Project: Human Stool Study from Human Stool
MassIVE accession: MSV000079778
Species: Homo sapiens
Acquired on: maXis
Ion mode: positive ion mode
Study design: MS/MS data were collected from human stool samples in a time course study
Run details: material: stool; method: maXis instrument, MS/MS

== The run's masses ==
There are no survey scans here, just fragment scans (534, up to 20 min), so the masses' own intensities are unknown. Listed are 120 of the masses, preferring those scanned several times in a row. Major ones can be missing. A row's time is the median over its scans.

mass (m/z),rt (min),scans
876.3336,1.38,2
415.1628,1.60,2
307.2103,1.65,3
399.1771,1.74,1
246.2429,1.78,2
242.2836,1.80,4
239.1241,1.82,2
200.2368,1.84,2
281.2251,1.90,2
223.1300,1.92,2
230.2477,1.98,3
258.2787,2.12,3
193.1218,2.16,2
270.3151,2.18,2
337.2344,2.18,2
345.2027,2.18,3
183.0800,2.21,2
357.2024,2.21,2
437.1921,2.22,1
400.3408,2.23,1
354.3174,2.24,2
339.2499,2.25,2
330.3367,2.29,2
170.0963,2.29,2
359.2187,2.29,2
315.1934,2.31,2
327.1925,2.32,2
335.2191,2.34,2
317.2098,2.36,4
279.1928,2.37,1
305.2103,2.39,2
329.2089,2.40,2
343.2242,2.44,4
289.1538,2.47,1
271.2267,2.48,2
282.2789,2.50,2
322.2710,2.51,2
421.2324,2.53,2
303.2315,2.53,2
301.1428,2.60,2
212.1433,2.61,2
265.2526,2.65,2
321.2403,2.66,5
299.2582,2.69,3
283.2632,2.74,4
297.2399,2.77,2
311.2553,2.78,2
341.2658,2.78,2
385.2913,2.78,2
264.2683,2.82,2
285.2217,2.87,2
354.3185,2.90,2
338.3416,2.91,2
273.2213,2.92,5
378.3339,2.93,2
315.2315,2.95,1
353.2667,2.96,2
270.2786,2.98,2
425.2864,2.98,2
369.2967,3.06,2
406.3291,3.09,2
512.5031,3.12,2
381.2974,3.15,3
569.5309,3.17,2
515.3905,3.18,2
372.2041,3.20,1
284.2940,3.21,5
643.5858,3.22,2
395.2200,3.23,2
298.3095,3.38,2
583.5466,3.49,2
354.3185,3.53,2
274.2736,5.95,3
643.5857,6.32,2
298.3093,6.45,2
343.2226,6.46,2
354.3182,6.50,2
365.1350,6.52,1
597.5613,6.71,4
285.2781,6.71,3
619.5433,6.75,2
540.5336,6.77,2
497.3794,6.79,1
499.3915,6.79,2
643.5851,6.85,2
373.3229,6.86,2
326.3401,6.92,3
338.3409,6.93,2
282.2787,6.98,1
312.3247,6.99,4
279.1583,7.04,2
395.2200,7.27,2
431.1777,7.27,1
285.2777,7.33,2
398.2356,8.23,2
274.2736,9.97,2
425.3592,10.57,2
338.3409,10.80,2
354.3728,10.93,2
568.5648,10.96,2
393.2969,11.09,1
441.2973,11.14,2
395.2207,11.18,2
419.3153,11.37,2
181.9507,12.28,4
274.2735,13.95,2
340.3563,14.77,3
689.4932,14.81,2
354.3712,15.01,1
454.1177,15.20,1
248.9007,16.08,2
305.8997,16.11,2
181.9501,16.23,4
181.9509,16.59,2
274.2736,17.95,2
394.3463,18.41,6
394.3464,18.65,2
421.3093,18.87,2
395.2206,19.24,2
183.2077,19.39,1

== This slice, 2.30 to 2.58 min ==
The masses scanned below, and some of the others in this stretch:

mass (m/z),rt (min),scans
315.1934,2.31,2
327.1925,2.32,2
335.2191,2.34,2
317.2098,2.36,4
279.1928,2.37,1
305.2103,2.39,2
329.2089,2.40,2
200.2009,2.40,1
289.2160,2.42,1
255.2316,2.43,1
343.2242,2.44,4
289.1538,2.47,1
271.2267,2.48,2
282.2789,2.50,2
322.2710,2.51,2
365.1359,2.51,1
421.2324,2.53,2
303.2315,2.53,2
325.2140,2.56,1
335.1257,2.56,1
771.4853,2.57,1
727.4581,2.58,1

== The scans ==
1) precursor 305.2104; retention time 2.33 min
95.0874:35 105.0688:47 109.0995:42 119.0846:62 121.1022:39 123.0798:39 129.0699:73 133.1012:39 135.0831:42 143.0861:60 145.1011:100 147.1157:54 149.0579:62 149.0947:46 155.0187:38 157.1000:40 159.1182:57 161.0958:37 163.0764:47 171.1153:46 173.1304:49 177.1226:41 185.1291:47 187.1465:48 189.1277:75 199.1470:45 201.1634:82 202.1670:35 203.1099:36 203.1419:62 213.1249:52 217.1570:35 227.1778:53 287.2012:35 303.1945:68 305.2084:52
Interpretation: Ion C19H29O3+, likely [M+H]+ of C19H28O3; structure open. Confidence 0.84.
Annotated peaks:
  m/z 95.0874 C7H11+
  m/z 105.0688 C8H9+
  m/z 109.0995 C8H13+ (C11H16O3 lost)
  m/z 119.0846 C9H11+ (C10H18O3 lost)
  m/z 121.1022 C9H13+ (C10H16O3 lost)
  m/z 123.0798 C8H11O+ (C11H18O2 lost)
  m/z 129.0699 C10H9+ (C9H20O3 lost)
  m/z 133.1012 C10H13+ (C9H16O3 lost)
  m/z 143.0861 C11H11+ (C8H18O3 lost)
  m/z 145.1011 C11H13+ (C8H16O3 lost)
  m/z 147.1157 C11H15+ (C8H14O3 lost)
  m/z 149.0579 C9H9O2+ (C10H20O lost)
  m/z 149.0947 C10H13O+ (C9H16O2 lost)
  m/z 157.1000 C12H13+ (C7H16O3 lost)
  m/z 159.1182 C12H15+ (C7H14O3 lost)
  m/z 161.0958 C11H13O+ (C8H16O2 lost)
  m/z 163.0764 C10H11O2+ (C9H18O lost)
  m/z 171.1153 C13H15+ (C6H14O3 lost)
  m/z 187.1465 C14H19+ (C5H10O3 lost)
  m/z 189.1277 C13H17O+ (C6H12O2 lost)
  m/z 199.1470 C15H19+ (C4H10O3 lost)
  m/z 201.1634 C15H21+ (C4H8O3 lost)
  m/z 203.1419 C14H19O+ (C5H10O2 lost)
  m/z 217.1570 C15H21O+ (C4H8O2 lost)
  m/z 227.1778 C17H23+ (C2H6O3 lost)
  m/z 287.2012 C19H27O2+ (H2O lost)
  m/z 305.2084 C19H29O3+ (precursor)

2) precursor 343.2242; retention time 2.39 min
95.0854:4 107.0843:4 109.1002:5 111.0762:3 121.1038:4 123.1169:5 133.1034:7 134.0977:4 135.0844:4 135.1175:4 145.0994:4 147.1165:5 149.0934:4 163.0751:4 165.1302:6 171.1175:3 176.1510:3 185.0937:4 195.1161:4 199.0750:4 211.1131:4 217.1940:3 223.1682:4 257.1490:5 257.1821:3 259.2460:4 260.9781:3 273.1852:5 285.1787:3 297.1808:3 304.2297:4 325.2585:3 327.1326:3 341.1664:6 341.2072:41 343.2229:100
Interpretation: Ion formula probably C20H32NaO3+.

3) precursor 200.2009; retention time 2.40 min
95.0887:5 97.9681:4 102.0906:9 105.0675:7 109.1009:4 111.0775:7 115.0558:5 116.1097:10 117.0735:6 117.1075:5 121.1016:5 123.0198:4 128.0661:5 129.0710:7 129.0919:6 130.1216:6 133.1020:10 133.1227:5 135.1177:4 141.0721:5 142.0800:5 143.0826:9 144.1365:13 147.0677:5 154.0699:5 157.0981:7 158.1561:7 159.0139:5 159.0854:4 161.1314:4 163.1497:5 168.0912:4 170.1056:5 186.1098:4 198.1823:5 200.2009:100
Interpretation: Ion formula probably C12H26NO+.

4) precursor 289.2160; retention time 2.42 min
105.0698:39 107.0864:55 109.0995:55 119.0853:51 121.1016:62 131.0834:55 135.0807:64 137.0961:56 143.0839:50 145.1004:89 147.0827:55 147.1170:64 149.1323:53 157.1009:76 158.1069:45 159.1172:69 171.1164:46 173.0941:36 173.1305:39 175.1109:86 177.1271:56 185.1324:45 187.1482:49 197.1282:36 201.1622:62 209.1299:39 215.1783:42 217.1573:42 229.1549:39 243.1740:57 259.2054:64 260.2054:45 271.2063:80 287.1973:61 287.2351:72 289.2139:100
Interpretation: Ion formula C19H29O2+; adduct and structure open. Confidence 0.99.
Annotated peaks:
  m/z 105.0698 C8H9+ (C11H20O2 lost)
  m/z 107.0864 C8H11+ (C11H18O2 lost)
  m/z 109.0995 C8H13+ (C11H16O2 lost)
  m/z 119.0853 C9H11+ (C10H18O2 lost)
  m/z 121.1016 C9H13+ (C10H16O2 lost)
  m/z 135.0807 C9H11O+ (C10H18O lost)
  m/z 137.0961 C9H13O+ (C10H16O lost)
  m/z 143.0839 C11H11+ (C8H18O2 lost)
  m/z 145.1004 C11H13+ (C8H16O2 lost)
  m/z 147.1170 C11H15+ (C8H14O2 lost)
  m/z 149.1323 C11H17+ (C8H12O2 lost)
  m/z 157.1009 C12H13+ (C7H16O2 lost)
  m/z 159.1172 C12H15+ (C7H14O2 lost)
  m/z 171.1164 C13H15+ (C6H14O2 lost)
  m/z 173.0941 C12H13O+ (C7H16O lost)
  m/z 173.1305 C13H17+ (C6H12O2 lost)
  m/z 175.1109 C12H15O+ (C7H14O lost)
  m/z 177.1271 C12H17O+ (C7H12O lost)
  m/z 185.1324 C14H17+ (C5H12O2 lost)
  m/z 187.1482 C14H19+ (C5H10O2 lost)
  m/z 201.1622 C15H21+ (C4H8O2 lost)
  m/z 215.1783 C16H23+ (C3H6O2 lost)
  m/z 217.1573 C15H21O+ (C4H8O lost)
  m/z 243.1740 C17H23O+ (C2H6O lost)
  m/z 259.2054 C18H27O+ (CH2O lost)
  m/z 271.2063 C19H27O+ (H2O lost)
  m/z 289.2139 C19H29O2+ (precursor)

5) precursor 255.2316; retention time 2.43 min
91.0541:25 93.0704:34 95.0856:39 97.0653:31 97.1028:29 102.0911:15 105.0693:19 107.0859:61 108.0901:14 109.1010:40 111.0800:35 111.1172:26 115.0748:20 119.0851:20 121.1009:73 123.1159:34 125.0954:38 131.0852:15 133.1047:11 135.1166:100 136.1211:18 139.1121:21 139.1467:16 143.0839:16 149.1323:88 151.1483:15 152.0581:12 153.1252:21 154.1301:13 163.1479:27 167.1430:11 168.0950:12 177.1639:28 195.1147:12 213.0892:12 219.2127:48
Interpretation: Ion formula C16H31O2+; adduct and structure open. Confidence 1.00. Class: Fatty Acyls.
Annotated peaks:
  m/z 91.0541 C7H7+
  m/z 93.0704 C7H9+
  m/z 95.0856 C7H11+ (C9H20O2 lost)
  m/z 97.0653 C6H9O+ (C10H22O lost)
  m/z 97.1028 C7H13+ (C9H18O2 lost)
  m/z 105.0693 C8H9+
  m/z 107.0859 C8H11+
  m/z 109.1010 C8H13+ (C8H18O2 lost)
  m/z 111.0800 C7H11O+ (C9H20O lost)
  m/z 111.1172 C8H15+ (C8H16O2 lost)
  m/z 115.0748 C6H11O2+ (C10H20 lost)
  m/z 119.0851 C9H11+
  m/z 121.1009 C9H13+
  m/z 123.1159 C9H15+ (C7H16O2 lost)
  m/z 125.0954 C8H13O+ (C8H18O lost)
  m/z 135.1166 C10H15+
  m/z 139.1121 C9H15O+ (C7H16O lost)
  m/z 139.1467 C10H19+ (C6H12O2 lost)
  m/z 151.1483 C11H19+ (C5H12O2 lost)
  m/z 167.1430 C11H19O+ (C5H12O lost)
  m/z 177.1639 C13H21+
  m/z 219.2127 C16H27+ (2 H2O lost)

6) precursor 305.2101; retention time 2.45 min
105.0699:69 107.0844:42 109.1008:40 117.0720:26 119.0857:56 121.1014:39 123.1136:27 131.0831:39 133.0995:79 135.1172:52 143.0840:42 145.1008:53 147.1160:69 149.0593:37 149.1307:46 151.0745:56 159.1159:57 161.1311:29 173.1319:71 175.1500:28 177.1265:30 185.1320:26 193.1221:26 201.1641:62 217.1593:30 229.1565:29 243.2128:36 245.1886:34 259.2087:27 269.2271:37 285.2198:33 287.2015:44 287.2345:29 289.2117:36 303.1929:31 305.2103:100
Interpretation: Ion formula C19H29O3+; adduct and structure open. Confidence 1.00.
Annotated peaks:
  m/z 105.0699 C8H9+
  m/z 107.0844 C8H11+ (C11H18O3 lost)
  m/z 109.1008 C8H13+ (C11H16O3 lost)
  m/z 119.0857 C9H11+ (C10H18O3 lost)
  m/z 121.1014 C9H13+ (C10H16O3 lost)
  m/z 133.0995 C10H13+ (C9H16O3 lost)
  m/z 135.1172 C10H15+ (C9H14O3 lost)
  m/z 143.0840 C11H11+ (C8H18O3 lost)
  m/z 145.1008 C11H13+ (C8H16O3 lost)
  m/z 147.1160 C11H15+ (C8H14O3 lost)
  m/z 149.0593 C9H9O2+ (C10H20O lost)
  m/z 149.1307 C11H17+ (C8H12O3 lost)
  m/z 151.0745 C9H11O2+ (C10H18O lost)
  m/z 159.1159 C12H15+ (C7H14O3 lost)
  m/z 161.1311 C12H17+ (C7H12O3 lost)
  m/z 173.1319 C13H17+ (C6H12O3 lost)
  m/z 175.1500 C13H19+ (C6H10O3 lost)
  m/z 177.1265 C12H17O+ (C7H12O2 lost)
  m/z 185.1320 C14H17+ (C5H12O3 lost)
  m/z 193.1221 C12H17O2+ (C7H12O lost)
  m/z 201.1641 C15H21+ (C4H8O3 lost)
  m/z 217.1593 C15H21O+ (C4H8O2 lost)
  m/z 229.1565 C16H21O+ (C3H8O2 lost)
  m/z 243.2128 C18H27+ (CH2O3 lost)
  m/z 245.1886 C17H25O+ (C2H4O2 lost)
  m/z 259.2087 C18H27O+ (CH2O2 lost)
  m/z 287.2015 C19H27O2+ (H2O lost)
  m/z 305.2103 C19H29O3+ (precursor)

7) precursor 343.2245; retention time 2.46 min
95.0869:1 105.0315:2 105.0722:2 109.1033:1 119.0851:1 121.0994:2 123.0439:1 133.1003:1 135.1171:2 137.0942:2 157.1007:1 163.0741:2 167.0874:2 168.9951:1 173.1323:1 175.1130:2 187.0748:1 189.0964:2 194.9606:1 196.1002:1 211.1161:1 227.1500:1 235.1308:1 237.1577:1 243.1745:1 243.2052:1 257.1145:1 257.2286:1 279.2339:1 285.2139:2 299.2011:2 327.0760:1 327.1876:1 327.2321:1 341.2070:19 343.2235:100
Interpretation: Ion formula probably C20H32NaO3+.

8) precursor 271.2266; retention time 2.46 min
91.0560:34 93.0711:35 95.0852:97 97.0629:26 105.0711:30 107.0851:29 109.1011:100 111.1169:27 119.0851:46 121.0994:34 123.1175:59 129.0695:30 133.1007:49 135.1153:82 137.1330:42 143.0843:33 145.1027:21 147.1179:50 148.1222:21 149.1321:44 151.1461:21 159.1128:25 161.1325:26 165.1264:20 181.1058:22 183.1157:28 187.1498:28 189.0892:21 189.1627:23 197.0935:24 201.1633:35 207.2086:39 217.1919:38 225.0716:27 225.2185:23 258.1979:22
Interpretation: Ion formula probably C16H31O3+. Confidence 0.74.
Annotated peaks:
  m/z 91.0560 C7H7+
  m/z 93.0711 C7H9+
  m/z 95.0852 C7H11+ (C9H20O3 lost)
  m/z 105.0711 C8H9+
  m/z 107.0851 C8H11+
  m/z 109.1011 C8H13+ (C8H18O3 lost)
  m/z 111.1169 C8H15+ (C8H16O3 lost)
  m/z 119.0851 C9H11+
  m/z 121.0994 C9H13+
  m/z 123.1175 C9H15+ (C7H16O3 lost)
  m/z 133.1007 C10H13+
  m/z 135.1153 C10H15+
  m/z 137.1330 C10H17+ (C6H14O3 lost)
  m/z 145.1027 C11H13+
  m/z 147.1179 C11H15+
  m/z 149.1321 C11H17+
  m/z 187.1498 C14H19+
  m/z 189.1627 C14H21+
  m/z 201.1633 C15H21+
  m/z 207.2086 C15H27+ (CH2O2 + H2O lost)

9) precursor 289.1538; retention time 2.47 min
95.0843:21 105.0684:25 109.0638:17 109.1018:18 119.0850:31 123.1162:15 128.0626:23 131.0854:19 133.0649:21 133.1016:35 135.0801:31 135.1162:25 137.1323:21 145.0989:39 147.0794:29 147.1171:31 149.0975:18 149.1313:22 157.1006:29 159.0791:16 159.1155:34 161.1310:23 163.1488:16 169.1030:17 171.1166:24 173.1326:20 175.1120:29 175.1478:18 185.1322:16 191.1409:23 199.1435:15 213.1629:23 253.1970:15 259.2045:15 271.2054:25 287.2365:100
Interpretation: Ion formula probably C12H27NaO4P+. The call may need more than this one scan. Confidence 0.51.
Annotated peaks:
  m/z 109.1018 C8H13+
  m/z 131.0854 C10H11+
  m/z 133.1016 C10H13+
  m/z 135.0801 C9H11O+
  m/z 137.1323 C10H17+
  m/z 147.1171 C11H15+
  m/z 149.0975 C10H13O+
Structure candidates for C12H27O4P [M+Na]+, most likely first:
  Tributyl phosphate, CCCCOP(=O)(OCCCC)OCCCC (0.35)
  something else (0.65)

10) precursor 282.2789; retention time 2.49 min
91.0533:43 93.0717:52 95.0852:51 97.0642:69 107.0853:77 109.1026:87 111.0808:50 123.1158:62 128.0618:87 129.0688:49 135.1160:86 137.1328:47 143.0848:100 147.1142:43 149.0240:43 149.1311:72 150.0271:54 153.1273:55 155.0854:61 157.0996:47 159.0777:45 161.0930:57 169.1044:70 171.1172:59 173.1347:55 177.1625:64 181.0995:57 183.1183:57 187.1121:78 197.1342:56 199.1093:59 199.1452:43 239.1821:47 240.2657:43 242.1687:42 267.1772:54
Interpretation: Ion formula probably C18H36NO+. Much of the strong signal is not assigned to this ion.

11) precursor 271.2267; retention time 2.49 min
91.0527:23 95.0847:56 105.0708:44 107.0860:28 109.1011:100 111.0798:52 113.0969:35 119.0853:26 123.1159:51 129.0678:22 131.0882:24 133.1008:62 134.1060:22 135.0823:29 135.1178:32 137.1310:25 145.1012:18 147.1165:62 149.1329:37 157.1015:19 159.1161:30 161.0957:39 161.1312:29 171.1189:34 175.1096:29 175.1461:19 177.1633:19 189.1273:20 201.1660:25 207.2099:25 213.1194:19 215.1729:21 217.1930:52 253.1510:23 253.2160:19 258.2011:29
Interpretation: Ion formula probably C16H31O3+. Confidence 0.68.
Annotated peaks:
  m/z 91.0527 C7H7+
  m/z 95.0847 C7H11+ (C9H20O3 lost)
  m/z 105.0708 C8H9+
  m/z 107.0860 C8H11+
  m/z 109.1011 C8H13+ (C8H18O3 lost)
  m/z 111.0798 C7H11O+ (C9H20O2 lost)
  m/z 113.0969 C7H13O+ (C9H18O2 lost)
  m/z 119.0853 C9H11+
  m/z 123.1159 C9H15+ (C7H16O3 lost)
  m/z 133.1008 C10H13+
  m/z 135.0823 C9H11O+
  m/z 135.1178 C10H15+
  m/z 137.1310 C10H17+ (C6H14O3 lost)
  m/z 145.1012 C11H13+
  m/z 147.1165 C11H15+
  m/z 149.1329 C11H17+
  m/z 175.1461 C13H19+
  m/z 177.1633 C13H21+
  m/z 201.1660 C15H21+
  m/z 207.2099 C15H27+ (CH2O2 + H2O lost)
  m/z 217.1930 C16H25+ (3 H2O lost)
  m/z 253.2160 C16H29O2+ (H2O lost)

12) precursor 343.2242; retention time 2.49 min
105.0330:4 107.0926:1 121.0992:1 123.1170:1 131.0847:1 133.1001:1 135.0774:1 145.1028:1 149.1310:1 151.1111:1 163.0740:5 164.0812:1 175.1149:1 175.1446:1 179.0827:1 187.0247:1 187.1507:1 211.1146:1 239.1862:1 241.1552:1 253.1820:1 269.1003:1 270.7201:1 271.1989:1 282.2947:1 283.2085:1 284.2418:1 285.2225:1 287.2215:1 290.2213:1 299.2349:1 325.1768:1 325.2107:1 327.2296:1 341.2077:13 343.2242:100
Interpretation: Ion formula C20H32NaO3+; adduct and structure open. This ion alone may not settle the call.

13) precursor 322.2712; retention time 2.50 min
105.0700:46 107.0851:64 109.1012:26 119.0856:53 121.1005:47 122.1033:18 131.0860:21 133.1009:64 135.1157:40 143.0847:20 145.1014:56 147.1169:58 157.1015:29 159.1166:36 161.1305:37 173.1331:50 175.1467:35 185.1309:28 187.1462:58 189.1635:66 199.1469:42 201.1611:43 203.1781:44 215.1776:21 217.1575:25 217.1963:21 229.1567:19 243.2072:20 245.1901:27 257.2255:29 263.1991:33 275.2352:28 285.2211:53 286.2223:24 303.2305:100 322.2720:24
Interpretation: Ion C20H36NO2+, likely [M+NH4]+ of C20H32O2; structure open. Confidence 0.76.
Annotated peaks:
  m/z 105.0700 C8H9+
  m/z 107.0851 C8H11+
  m/z 109.1012 C8H13+
  m/z 119.0856 C9H11+
  m/z 121.1005 C9H13+
  m/z 131.0860 C10H11+
  m/z 133.1009 C10H13+ (C10H23NO2 lost)
  m/z 135.1157 C10H15+ (C10H21NO2 lost)
  m/z 143.0847 C11H11+
  m/z 145.1014 C11H13+
  m/z 147.1169 C11H15+ (C9H21NO2 lost)
  m/z 157.1015 C12H13+
  m/z 159.1166 C12H15+
  m/z 173.1331 C13H17+
  m/z 175.1467 C13H19+ (C7H17NO2 lost)
  m/z 189.1635 C14H21+ (C6H15NO2 lost)
  m/z 203.1781 C15H23+ (C5H13NO2 lost)
  m/z 217.1963 C16H25+ (C4H11NO2 lost)
  m/z 245.1901 C17H25O+
  m/z 257.2255 C19H29+
  m/z 263.1991 C17H27O2+ (C3H9N lost)
  m/z 275.2352 C19H31O+ (CH5NO lost)
  m/z 322.2720 C20H36NO2+ (precursor)

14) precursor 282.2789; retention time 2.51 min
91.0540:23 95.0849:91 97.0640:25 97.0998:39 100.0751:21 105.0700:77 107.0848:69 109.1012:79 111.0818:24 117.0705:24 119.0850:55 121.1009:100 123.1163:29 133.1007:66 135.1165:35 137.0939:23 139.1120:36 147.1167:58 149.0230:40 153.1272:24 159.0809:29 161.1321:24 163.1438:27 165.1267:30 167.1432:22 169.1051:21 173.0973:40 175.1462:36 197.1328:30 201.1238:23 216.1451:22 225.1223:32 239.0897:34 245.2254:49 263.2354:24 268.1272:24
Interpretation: Ion formula probably C18H36NO+. Confidence 0.81.
Annotated peaks:
  m/z 91.0540 C7H7+
  m/z 95.0849 C7H11+ (C11H25NO lost)
  m/z 97.0640 C6H9O+ (C12H27N lost)
  m/z 97.0998 C7H13+ (C11H23NO lost)
  m/z 100.0751 C5H10NO+ (C13H26 lost)
  m/z 105.0700 C8H9+
  m/z 107.0848 C8H11+
  m/z 109.1012 C8H13+ (C10H23NO lost)
  m/z 111.0818 C7H11O+ (C11H25N lost)
  m/z 119.0850 C9H11+
  m/z 121.1009 C9H13+
  m/z 123.1163 C9H15+ (C9H21NO lost)
  m/z 133.1007 C10H13+
  m/z 135.1165 C10H15+
  m/z 139.1120 C9H15O+ (C9H21N lost)
  m/z 147.1167 C11H15+
  m/z 153.1272 C10H17O+ (C8H19N lost)
  m/z 167.1432 C11H19O+ (C7H17N lost)

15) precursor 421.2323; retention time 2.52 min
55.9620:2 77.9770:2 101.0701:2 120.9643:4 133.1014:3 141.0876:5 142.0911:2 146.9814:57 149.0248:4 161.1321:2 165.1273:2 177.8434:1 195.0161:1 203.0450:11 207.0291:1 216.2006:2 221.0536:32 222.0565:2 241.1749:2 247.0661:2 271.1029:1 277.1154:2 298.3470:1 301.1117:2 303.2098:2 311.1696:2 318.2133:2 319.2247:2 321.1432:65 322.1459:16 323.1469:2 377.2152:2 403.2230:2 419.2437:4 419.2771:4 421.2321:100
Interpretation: Ion C18H39NaO7P+, likely [M+Na]+ of C18H39O7P; structure open. Confidence 0.96. Class: Organic phosphoric acids and derivatives.
Annotated peaks:
  m/z 133.1014 C10H13+
  m/z 141.0876 C6H14NaO2+
  m/z 146.9814 C2H5NaO4P+
  m/z 321.1432 C12H27NaO6P+ (C6H12O lost)
  m/z 421.2321 C18H39NaO7P+ (precursor)
Structure candidates for C18H39O7P [M+Na]+, most likely first:
  Tri(butoxyethyl)phosphate, CCCCOCCOP(=O)(OCCOCCCC)OCCOCCCC (0.17)
  something else (0.83)

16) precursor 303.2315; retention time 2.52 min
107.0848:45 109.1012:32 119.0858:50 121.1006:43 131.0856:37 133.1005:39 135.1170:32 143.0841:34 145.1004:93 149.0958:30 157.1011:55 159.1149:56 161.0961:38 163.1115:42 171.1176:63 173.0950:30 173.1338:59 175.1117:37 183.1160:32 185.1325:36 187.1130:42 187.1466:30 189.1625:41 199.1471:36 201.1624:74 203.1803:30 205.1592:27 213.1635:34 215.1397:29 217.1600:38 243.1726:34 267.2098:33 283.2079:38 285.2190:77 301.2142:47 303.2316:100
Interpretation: Ion formula C20H31O2+; adduct and structure open. Confidence 1.00.
Annotated peaks:
  m/z 107.0848 C8H11+ (C12H20O2 lost)
  m/z 109.1012 C8H13+ (C12H18O2 lost)
  m/z 119.0858 C9H11+ (C11H20O2 lost)
  m/z 121.1006 C9H13+ (C11H18O2 lost)
  m/z 131.0856 C10H11+ (C10H20O2 lost)
  m/z 133.1005 C10H13+ (C10H18O2 lost)
  m/z 135.1170 C10H15+ (C10H16O2 lost)
  m/z 143.0841 C11H11+ (C9H20O2 lost)
  m/z 145.1004 C11H13+ (C9H18O2 lost)
  m/z 149.0958 C10H13O+ (C10H18O lost)
  m/z 157.1011 C12H13+ (C8H18O2 lost)
  m/z 161.0961 C11H13O+ (C9H18O lost)
  m/z 163.1115 C11H15O+ (C9H16O lost)
  m/z 171.1176 C13H15+ (C7H16O2 lost)
  m/z 173.0950 C12H13O+ (C8H18O lost)
  m/z 173.1338 C13H17+ (C7H14O2 lost)
  m/z 175.1117 C12H15O+ (C8H16O lost)
  m/z 185.1325 C14H17+ (C6H14O2 lost)
  m/z 187.1130 C13H15O+ (C7H16O lost)
  m/z 187.1466 C14H19+ (C6H12O2 lost)
  m/z 189.1625 C14H21+ (C6H10O2 lost)
  m/z 199.1471 C15H19+ (C5H12O2 lost)
  m/z 201.1624 C15H21+ (C5H10O2 lost)
  m/z 203.1803 C15H23+ (C5H8O2 lost)
  m/z 205.1592 C14H21O+ (C6H10O lost)
  m/z 213.1635 C16H21+ (C4H10O2 lost)
  m/z 217.1600 C15H21O+ (C5H10O lost)
  m/z 243.1726 C17H23O+ (C3H8O lost)
  m/z 267.2098 C20H27+ (2 H2O lost)
  m/z 285.2190 C20H29O+ (H2O lost)
  m/z 303.2316 C20H31O2+ (precursor)

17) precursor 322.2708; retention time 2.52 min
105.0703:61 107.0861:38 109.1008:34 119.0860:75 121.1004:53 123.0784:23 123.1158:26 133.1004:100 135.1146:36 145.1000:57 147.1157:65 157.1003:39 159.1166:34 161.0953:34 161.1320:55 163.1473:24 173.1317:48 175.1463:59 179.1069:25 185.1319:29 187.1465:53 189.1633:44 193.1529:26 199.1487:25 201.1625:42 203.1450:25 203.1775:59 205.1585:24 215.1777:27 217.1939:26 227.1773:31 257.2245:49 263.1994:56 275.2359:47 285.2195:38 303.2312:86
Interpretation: Ion C20H36NO2+, likely [M+NH4]+ of C20H32O2; structure open. Confidence 0.76.
Annotated peaks:
  m/z 105.0703 C8H9+
  m/z 107.0861 C8H11+
  m/z 109.1008 C8H13+
  m/z 119.0860 C9H11+
  m/z 121.1004 C9H13+
  m/z 123.1158 C9H15+ (C11H21NO2 lost)
  m/z 133.1004 C10H13+ (C10H23NO2 lost)
  m/z 145.1000 C11H13+
  m/z 147.1157 C11H15+ (C9H21NO2 lost)
  m/z 157.1003 C12H13+
  m/z 159.1166 C12H15+
  m/z 161.0953 C11H13O+
  m/z 161.1320 C12H17+ (C8H19NO2 lost)
  m/z 163.1473 C12H19+ (C8H17NO2 lost)
  m/z 173.1317 C13H17+
  m/z 175.1463 C13H19+ (C7H17NO2 lost)
  m/z 179.1069 C11H15O2+ (C9H21N lost)
  m/z 189.1633 C14H21+ (C6H15NO2 lost)
  m/z 203.1775 C15H23+ (C5H13NO2 lost)
  m/z 205.1585 C14H21O+ (C6H15NO lost)
  m/z 217.1939 C16H25+ (C4H11NO2 lost)
  m/z 227.1773 C17H23+
  m/z 257.2245 C19H29+
  m/z 263.1994 C17H27O2+ (C3H9N lost)
  m/z 275.2359 C19H31O+ (CH5NO lost)

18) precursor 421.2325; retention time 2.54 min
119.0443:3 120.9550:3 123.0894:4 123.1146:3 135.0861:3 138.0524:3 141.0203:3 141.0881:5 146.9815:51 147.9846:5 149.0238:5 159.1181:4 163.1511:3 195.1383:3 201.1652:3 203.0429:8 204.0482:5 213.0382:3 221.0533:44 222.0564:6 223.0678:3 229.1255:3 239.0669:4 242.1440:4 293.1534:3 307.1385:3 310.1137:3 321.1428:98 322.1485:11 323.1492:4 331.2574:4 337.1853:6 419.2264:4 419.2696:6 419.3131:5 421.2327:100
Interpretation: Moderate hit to Tri(butoxyethyl)phosphate, CCCCOCCOP(=O)(OCCOCCCC)OCCOCCCC; C18H39O7P as [M+Na]+. The formula is firmer than the structure. Class: Organic acids and derivatives / Organic phosphoric acids and derivatives.
Annotated peaks:
  m/z 141.0881 C6H14NaO2+
  m/z 146.9815 C2H5NaO4P+
  m/z 203.0429 C6H13NaO4P+
  m/z 321.1428 C12H27NaO6P+ (C6H12O lost)

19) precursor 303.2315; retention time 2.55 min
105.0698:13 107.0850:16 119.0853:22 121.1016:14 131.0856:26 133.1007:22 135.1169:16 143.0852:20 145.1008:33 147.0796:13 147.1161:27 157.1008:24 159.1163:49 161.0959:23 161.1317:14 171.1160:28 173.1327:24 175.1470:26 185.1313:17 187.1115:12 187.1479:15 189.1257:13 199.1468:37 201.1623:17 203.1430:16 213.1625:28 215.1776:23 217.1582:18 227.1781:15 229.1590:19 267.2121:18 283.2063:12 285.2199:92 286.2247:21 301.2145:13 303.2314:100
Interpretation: Ion formula C20H31O2+; adduct and structure open. Confidence 1.00.
Annotated peaks:
  m/z 105.0698 C8H9+ (C12H22O2 lost)
  m/z 107.0850 C8H11+ (C12H20O2 lost)
  m/z 119.0853 C9H11+ (C11H20O2 lost)
  m/z 121.1016 C9H13+ (C11H18O2 lost)
  m/z 131.0856 C10H11+ (C10H20O2 lost)
  m/z 133.1007 C10H13+ (C10H18O2 lost)
  m/z 135.1169 C10H15+ (C10H16O2 lost)
  m/z 143.0852 C11H11+ (C9H20O2 lost)
  m/z 145.1008 C11H13+ (C9H18O2 lost)
  m/z 147.0796 C10H11O+ (C10H20O lost)
  m/z 147.1161 C11H15+ (C9H16O2 lost)
  m/z 157.1008 C12H13+ (C8H18O2 lost)
  m/z 159.1163 C12H15+ (C8H16O2 lost)
  m/z 161.0959 C11H13O+ (C9H18O lost)
  m/z 161.1317 C12H17+ (C8H14O2 lost)
  m/z 171.1160 C13H15+ (C7H16O2 lost)
  m/z 173.1327 C13H17+ (C7H14O2 lost)
  m/z 175.1470 C13H19+ (C7H12O2 lost)
  m/z 185.1313 C14H17+ (C6H14O2 lost)
  m/z 187.1115 C13H15O+ (C7H16O lost)
  m/z 187.1479 C14H19+ (C6H12O2 lost)
  m/z 189.1257 C13H17O+ (C7H14O lost)
  m/z 199.1468 C15H19+ (C5H12O2 lost)
  m/z 201.1623 C15H21+ (C5H10O2 lost)
  m/z 203.1430 C14H19O+ (C6H12O lost)
  m/z 213.1625 C16H21+ (C4H10O2 lost)
  m/z 215.1776 C16H23+ (C4H8O2 lost)
  m/z 217.1582 C15H21O+ (C5H10O lost)
  m/z 227.1781 C17H23+ (C3H8O2 lost)
  m/z 229.1590 C16H21O+ (C4H10O lost)
  m/z 267.2121 C20H27+ (2 H2O lost)
  m/z 285.2199 C20H29O+ (H2O lost)
  m/z 303.2314 C20H31O2+ (precursor)

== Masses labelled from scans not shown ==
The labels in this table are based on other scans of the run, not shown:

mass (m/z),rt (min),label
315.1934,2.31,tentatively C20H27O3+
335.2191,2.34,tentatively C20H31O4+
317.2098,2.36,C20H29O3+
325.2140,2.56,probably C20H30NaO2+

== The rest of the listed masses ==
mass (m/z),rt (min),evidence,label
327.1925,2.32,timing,probably [M+Na]+ of the molecule that gives 305.2103 (C19H28O3)
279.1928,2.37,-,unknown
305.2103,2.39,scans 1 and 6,probably C19H28O3 [M+H]+
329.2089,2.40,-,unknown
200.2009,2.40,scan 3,tentatively C12H26NO+
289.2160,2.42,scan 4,C19H29O2+
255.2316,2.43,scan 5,C16H31O2+
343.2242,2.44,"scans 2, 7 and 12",tentatively C20H32NaO3+
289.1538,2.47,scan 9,tentatively C12H27NaO4P+
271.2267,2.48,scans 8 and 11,tentatively C16H31O3+
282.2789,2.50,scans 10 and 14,tentatively C18H36NO+ (the spectrum may be mixed)
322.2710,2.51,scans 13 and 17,probably C20H32O2 [M+NH4]+
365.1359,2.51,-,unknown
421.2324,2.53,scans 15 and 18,"tentatively Tri(butoxyethyl)phosphate or an isomer, C18H39O7P [M+Na]+, usually a lab contaminant"
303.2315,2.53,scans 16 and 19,C20H31O2+
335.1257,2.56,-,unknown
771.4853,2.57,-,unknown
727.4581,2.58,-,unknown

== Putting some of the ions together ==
- At 2.39 min, 2 masses probably come from one molecule, C19H28O3: 305.2103 [M+H]+ and 327.1925 [M+Na]+.